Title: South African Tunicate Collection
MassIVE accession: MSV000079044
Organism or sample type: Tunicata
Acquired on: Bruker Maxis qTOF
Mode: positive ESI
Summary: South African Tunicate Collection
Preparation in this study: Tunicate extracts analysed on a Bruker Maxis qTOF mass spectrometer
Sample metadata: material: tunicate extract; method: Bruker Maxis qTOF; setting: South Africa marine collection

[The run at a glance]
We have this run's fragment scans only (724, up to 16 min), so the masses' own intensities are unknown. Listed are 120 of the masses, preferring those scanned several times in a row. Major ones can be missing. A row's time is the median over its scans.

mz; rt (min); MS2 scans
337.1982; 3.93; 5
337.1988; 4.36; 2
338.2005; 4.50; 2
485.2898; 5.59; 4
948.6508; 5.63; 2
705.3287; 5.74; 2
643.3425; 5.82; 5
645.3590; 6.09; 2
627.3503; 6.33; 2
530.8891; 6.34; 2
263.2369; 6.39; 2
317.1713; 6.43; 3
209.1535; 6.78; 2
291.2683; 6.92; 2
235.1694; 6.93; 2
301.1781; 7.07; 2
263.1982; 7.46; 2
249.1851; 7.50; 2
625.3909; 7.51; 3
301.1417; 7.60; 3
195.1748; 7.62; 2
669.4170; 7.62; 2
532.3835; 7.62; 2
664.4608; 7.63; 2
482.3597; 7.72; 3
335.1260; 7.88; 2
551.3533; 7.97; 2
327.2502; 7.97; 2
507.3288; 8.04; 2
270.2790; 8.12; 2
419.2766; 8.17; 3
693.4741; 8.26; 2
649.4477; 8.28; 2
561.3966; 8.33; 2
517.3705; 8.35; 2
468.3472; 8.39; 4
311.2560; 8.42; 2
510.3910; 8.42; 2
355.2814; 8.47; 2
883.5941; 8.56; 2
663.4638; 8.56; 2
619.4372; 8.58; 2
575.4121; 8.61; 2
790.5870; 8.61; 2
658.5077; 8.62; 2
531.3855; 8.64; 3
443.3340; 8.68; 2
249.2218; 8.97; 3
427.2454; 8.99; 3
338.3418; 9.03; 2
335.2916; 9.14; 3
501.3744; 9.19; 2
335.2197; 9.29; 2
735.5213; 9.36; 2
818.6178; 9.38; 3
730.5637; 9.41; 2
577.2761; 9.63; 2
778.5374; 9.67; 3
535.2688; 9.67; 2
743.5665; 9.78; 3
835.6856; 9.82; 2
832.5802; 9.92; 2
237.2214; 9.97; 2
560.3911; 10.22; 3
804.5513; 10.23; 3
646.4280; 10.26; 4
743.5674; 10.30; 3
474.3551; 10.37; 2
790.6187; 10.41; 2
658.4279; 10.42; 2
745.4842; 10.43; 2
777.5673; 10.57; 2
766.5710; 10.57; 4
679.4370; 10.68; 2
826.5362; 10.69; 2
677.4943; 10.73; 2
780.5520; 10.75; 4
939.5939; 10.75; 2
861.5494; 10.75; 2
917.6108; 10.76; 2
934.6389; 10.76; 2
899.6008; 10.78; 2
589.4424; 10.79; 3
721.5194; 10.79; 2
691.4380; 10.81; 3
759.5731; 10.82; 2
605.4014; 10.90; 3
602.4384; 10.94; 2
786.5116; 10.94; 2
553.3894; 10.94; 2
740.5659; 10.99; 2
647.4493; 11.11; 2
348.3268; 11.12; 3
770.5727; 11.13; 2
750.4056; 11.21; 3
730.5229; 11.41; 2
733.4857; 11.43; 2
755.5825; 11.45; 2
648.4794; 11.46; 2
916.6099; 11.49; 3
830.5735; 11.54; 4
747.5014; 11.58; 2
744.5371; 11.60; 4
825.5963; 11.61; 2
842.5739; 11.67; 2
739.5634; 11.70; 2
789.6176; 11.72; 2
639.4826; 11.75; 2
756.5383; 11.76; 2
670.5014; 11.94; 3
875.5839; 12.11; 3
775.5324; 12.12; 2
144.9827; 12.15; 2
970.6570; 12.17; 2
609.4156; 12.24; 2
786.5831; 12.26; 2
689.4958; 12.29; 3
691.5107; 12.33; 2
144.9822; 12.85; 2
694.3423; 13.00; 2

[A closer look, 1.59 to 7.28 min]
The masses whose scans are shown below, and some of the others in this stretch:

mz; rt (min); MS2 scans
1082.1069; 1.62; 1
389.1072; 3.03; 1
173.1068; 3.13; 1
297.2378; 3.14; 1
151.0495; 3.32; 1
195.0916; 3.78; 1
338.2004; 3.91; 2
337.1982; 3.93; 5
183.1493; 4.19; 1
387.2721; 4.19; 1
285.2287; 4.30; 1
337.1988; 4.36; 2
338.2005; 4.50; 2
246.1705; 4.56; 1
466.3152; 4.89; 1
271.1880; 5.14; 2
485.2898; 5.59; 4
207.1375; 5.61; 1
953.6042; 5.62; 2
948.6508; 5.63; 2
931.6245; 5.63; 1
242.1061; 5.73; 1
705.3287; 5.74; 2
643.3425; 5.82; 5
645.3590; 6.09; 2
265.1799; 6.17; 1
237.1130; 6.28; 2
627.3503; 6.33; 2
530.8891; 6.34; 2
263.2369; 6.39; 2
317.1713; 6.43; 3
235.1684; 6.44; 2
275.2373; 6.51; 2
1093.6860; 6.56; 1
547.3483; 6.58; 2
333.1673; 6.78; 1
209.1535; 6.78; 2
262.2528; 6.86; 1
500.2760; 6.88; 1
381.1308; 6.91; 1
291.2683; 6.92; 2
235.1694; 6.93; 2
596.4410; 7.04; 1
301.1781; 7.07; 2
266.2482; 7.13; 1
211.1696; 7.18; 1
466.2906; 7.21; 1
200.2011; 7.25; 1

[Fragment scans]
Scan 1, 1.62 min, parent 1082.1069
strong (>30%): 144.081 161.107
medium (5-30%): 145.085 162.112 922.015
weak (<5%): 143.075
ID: Fragments with one fitting formula: 161.107 C10H13N2+, 144.081 C10H10N+. No confident formula. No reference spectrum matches.

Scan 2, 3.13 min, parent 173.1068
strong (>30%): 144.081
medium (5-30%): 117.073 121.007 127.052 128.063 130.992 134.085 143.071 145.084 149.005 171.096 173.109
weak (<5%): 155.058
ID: Ion formula probably C11H13N2+. The call may need more than this one scan.
Peaks:
  m/z 173.109 C11H13N2+ (precursor)
  m/z 144.081 C10H10N+ (CH3N lost)

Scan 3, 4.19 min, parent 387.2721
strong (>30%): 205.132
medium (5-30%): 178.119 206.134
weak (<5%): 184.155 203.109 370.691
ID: Composition C20H36N4NaO2+; not identified further.
Peaks:
  m/z 205.132 C10H18N2NaO+

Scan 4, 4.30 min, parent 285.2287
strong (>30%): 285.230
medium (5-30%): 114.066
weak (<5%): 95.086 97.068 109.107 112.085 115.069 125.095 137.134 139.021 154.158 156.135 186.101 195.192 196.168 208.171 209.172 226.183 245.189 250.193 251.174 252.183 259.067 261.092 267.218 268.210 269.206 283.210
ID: Mass differences fit H2O to 267.218, H2O + NH3 to 250.193. Ranked ion formulas (unconfirmed): C14H29N4O2+ 0.65. The first would be C14H28N4O2 as [M+H]+. Under C14H29N4O2+: assigned product ions: 267.218 C14H27N4O+, 250.193 C14H24N3O+, 208.171 C13H22NO+, 154.158 C10H20N+, 137.134 C10H17+, 114.066 C4H8N3O+, 95.086 C7H11+. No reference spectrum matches.

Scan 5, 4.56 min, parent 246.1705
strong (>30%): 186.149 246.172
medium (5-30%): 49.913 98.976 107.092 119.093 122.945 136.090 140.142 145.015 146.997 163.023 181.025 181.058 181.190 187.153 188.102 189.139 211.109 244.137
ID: Ion formula probably C12H24NO4+.
Peaks:
  m/z 246.172 C12H24NO4+ (precursor)
  m/z 186.149 C10H20NO2+ (C2H4O2 lost)

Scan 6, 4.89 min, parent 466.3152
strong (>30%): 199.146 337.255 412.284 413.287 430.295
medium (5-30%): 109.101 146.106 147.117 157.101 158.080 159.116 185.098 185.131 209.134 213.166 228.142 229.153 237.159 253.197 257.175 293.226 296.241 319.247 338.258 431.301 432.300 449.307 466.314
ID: [M+H]+ of C26H43NO6: glycocholic acid, CC(CCC(=O)NCC(=O)O)C1CCC2C3C(O)CC4CC(O)CCC4(C)C3CC(O)C12C, or an isomer much like it.
Peaks:
  m/z 466.314 C26H44NO6+ (precursor)
  m/z 430.295 C26H40NO4+ (2 H2O lost)
  m/z 412.284 C26H38NO3+ (3 H2O lost)
  m/z 337.255 C24H33O+
  m/z 319.247 C17H35O5+
  m/z 257.175 C14H25O4+
  m/z 253.197 C19H25+
  m/z 213.166 C16H21+
  m/z 209.134 C16H17+
  m/z 159.116 C12H15+
  m/z 157.101 C12H13+
  m/z 147.117 C11H15+
  m/z 109.101 C8H13+
Possible structures for C26H43NO6 [M+H]+ (probability):
  0.44 glycocholic acid, CC(CCC(=O)NCC(=O)O)C1CCC2C3C(O)CC4CC(O)CCC4(C)C3CC(O)C12C
  0.14 CC(CCC(=O)NCC(=O)O)C1CCC2C3(O)CCC4CC(O)CCC4(C)C3CC(O)C12C
  0.11 glycohyocholic acid, CC(CCC(=O)NCC(=O)O)C1CCC2C3C(O)C(O)C4CC(O)CCC4(C)C3CCC12C
  0.04 CC(CCC(=O)O)C1CCC2C3C(O)CC4CC(O)CC(C(=O)CN)C4(C)C3CC(O)C12C
  0.03 CC(CCC(=O)NCC(=O)O)C1CCC2C3CC(O)C4C(O)CCCC4(C)C3CC(O)C12C
  0.24 not listed

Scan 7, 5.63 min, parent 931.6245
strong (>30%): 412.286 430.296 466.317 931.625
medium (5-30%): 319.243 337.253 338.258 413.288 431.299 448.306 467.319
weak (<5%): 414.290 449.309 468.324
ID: Composition C52H87N2O12+; not identified further.
Peaks:
  m/z 931.625 C52H87N2O12+ (precursor)
  m/z 466.317 C26H44NO6+
  m/z 448.306 C26H42NO5+
  m/z 430.296 C26H40NO4+
  m/z 412.286 C26H38NO3+
  m/z 337.253 C24H33O+
  m/z 319.243 C24H31+

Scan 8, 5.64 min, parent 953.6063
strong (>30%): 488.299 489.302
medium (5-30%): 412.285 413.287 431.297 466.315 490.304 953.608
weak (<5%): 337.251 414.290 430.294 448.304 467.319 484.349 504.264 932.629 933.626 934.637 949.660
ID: Composition C52H86N2NaO12+; not identified further.

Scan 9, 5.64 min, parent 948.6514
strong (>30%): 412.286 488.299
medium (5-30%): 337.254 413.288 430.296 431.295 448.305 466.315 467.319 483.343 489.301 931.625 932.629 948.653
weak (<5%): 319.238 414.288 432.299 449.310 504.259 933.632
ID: Likely glycocholic acid, CC(CCC(=O)NCC(=O)O)C1CCC2C3C(O)CC4CC(O)CCC4(C)C3CC(O)C12C or a close isomer (C26H43NO6, [2M+NH4]+). This ion alone may not settle the call.
Peaks:
  m/z 948.653 C52H90N3O12+ (precursor)
  m/z 931.625 C52H87N2O12+ (NH3 lost)
  m/z 483.343 C26H47N2O6+
  m/z 431.295 C30H39O2+
  m/z 412.286 C26H38NO3+
  m/z 337.254 C24H33O+

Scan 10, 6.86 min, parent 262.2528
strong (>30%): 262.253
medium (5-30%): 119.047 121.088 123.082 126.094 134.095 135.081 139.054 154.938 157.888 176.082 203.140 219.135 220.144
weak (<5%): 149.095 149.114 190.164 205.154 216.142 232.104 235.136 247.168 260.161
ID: Ion formula probably C18H32N+. A better scan would help confirm this.

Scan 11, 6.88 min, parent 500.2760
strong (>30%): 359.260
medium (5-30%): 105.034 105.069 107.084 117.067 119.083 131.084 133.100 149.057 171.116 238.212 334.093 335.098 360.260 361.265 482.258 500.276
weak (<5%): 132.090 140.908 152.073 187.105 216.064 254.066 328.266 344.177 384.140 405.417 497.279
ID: lysophosphatidylethanolamine; LPE 20:5; C25H42NO7P; [M+H]+.
Peaks:
  m/z 500.276 C25H43NO7P+ (precursor)
  m/z 359.260 C23H35O3+
  m/z 328.266 C22H34NO+
  m/z 216.064 C5H15NO6P+
  m/z 133.100 C10H13+
  m/z 105.069 C8H9+
  m/z 105.034 C7H5O+

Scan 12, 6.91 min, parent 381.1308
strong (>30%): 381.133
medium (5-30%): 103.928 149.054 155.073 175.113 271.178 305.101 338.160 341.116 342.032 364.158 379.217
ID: Ion formula probably C20H22NaO6+. A better scan would help confirm this.

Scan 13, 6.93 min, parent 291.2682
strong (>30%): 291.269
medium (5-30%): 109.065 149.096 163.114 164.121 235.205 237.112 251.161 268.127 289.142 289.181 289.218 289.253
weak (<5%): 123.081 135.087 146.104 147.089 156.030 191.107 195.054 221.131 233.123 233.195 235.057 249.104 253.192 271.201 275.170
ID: Ion formula probably C20H35O+.

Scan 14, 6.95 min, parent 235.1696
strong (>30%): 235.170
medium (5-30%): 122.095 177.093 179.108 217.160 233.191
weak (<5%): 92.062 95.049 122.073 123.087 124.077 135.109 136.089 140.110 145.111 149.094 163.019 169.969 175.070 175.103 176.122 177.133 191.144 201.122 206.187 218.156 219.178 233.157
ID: Ion C15H23O2+, likely [M+H]+ of C15H22O2; structure open.

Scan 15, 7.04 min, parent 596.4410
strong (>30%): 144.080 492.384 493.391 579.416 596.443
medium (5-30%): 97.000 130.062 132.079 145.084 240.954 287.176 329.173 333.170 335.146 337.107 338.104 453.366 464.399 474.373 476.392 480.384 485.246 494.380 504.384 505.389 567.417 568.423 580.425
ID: Mass differences fit NH3 to 579.416, C5H8O4 to 464.399. Ranked ion formulas (unconfirmed): C36H58N3O4+ 0.39. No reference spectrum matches.

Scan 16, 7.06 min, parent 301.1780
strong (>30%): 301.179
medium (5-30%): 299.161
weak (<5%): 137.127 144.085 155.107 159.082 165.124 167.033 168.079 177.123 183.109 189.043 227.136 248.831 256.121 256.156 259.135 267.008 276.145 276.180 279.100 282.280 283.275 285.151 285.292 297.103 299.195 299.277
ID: Ion formula probably C19H25O3+. A better scan would help confirm this.

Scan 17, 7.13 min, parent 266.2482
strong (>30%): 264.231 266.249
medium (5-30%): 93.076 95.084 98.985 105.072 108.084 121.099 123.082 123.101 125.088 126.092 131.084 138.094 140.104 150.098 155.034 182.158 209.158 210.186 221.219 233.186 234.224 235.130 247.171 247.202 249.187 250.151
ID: Ion formula probably C17H32NO+.

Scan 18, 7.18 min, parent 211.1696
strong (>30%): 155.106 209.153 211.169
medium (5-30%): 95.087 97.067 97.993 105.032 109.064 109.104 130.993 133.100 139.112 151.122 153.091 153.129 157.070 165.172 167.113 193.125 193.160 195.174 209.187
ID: Ion C13H23O2+, likely [M+H]+ of C13H22O2; structure open.

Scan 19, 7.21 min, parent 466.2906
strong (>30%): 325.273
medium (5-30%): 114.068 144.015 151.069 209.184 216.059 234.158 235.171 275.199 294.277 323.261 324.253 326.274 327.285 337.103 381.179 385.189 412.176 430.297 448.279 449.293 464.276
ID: LPE 17:1, C22H44NO7P, [M+H]+; lysophosphatidylethanolamine by its class-specific fragments.
Peaks:
  m/z 325.273 C20H37O3+
  m/z 324.253 C19H34NO3+
  m/z 323.261 C20H35O3+
  m/z 235.171 C15H23O2+

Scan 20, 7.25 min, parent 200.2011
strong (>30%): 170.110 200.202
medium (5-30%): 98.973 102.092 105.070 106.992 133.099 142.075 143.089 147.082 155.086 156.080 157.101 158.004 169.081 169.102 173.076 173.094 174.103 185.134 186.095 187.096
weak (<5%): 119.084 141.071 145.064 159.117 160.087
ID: Ion formula probably C12H26NO+. A better scan would help confirm this. Some main peaks are unassigned, so the spectrum may be mixed.

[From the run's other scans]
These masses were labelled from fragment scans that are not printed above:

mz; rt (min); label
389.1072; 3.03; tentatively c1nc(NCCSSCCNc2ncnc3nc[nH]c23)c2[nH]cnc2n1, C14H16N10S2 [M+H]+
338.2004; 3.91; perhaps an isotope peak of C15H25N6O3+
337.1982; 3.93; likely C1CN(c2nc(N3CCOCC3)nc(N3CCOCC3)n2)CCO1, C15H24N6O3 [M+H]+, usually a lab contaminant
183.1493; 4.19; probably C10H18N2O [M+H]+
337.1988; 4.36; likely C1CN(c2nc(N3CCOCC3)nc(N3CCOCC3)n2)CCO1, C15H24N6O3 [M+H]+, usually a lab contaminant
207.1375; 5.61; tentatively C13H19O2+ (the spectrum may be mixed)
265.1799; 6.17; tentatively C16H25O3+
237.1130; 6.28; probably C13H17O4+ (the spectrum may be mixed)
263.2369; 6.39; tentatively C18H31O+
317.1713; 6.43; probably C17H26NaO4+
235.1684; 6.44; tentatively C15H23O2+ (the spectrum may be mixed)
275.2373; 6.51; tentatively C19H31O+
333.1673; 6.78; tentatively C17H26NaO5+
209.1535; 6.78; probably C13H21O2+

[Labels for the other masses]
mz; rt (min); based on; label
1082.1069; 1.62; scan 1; unassigned
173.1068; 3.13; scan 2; tentatively C11H13N2+
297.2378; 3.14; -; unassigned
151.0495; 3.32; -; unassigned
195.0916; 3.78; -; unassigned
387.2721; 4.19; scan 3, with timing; probably [2M+Na]+ of the molecule that gives 183.1493 (C10H18N2O)
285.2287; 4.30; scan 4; unassigned
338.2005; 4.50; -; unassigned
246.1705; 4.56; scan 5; tentatively C12H24NO4+
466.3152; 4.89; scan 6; glycocholic acid or an isomer, C26H43NO6 [M+H]+
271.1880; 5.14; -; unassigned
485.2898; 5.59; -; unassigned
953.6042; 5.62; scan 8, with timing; probably [2M+Na]+ of the molecule that gives 948.6508 (likely glycocholic acid or an isomer)
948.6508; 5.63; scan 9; likely glycocholic acid or an isomer, C26H43NO6 [2M+NH4]+
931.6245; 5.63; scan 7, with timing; probably [2M+H]+ of the molecule that gives 948.6508 (likely glycocholic acid or an isomer)
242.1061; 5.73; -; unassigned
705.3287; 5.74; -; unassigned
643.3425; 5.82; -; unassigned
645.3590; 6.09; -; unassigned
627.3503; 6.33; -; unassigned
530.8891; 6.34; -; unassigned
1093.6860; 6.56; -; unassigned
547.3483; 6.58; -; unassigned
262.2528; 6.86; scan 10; tentatively C18H32N+
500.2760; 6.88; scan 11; LPE 20:5, C25H42NO7P [M+H]+
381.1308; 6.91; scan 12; tentatively C20H22NaO6+
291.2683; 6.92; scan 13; tentatively C20H35O+
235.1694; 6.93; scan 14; probably C15H22O2 [M+H]+
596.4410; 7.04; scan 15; unassigned
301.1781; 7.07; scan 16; tentatively C19H25O3+
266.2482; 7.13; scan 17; tentatively C17H32NO+
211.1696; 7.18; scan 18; probably C13H22O2 [M+H]+
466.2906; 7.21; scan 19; LPE 17:1, C22H44NO7P [M+H]+
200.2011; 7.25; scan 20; tentatively C12H26NO+ (the spectrum may be mixed)

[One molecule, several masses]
- At 4.19 min, 2 masses probably come from one molecule, C10H18N2O: 183.1493 [M+H]+ and 387.2721 [2M+Na]+.
- At 5.63 min, 3 masses probably come from one molecule, likely glycocholic acid or an isomer (C26H43NO6): 948.6508 [2M+NH4]+, 931.6245 [2M+H]+ and 953.6042 [2M+Na]+.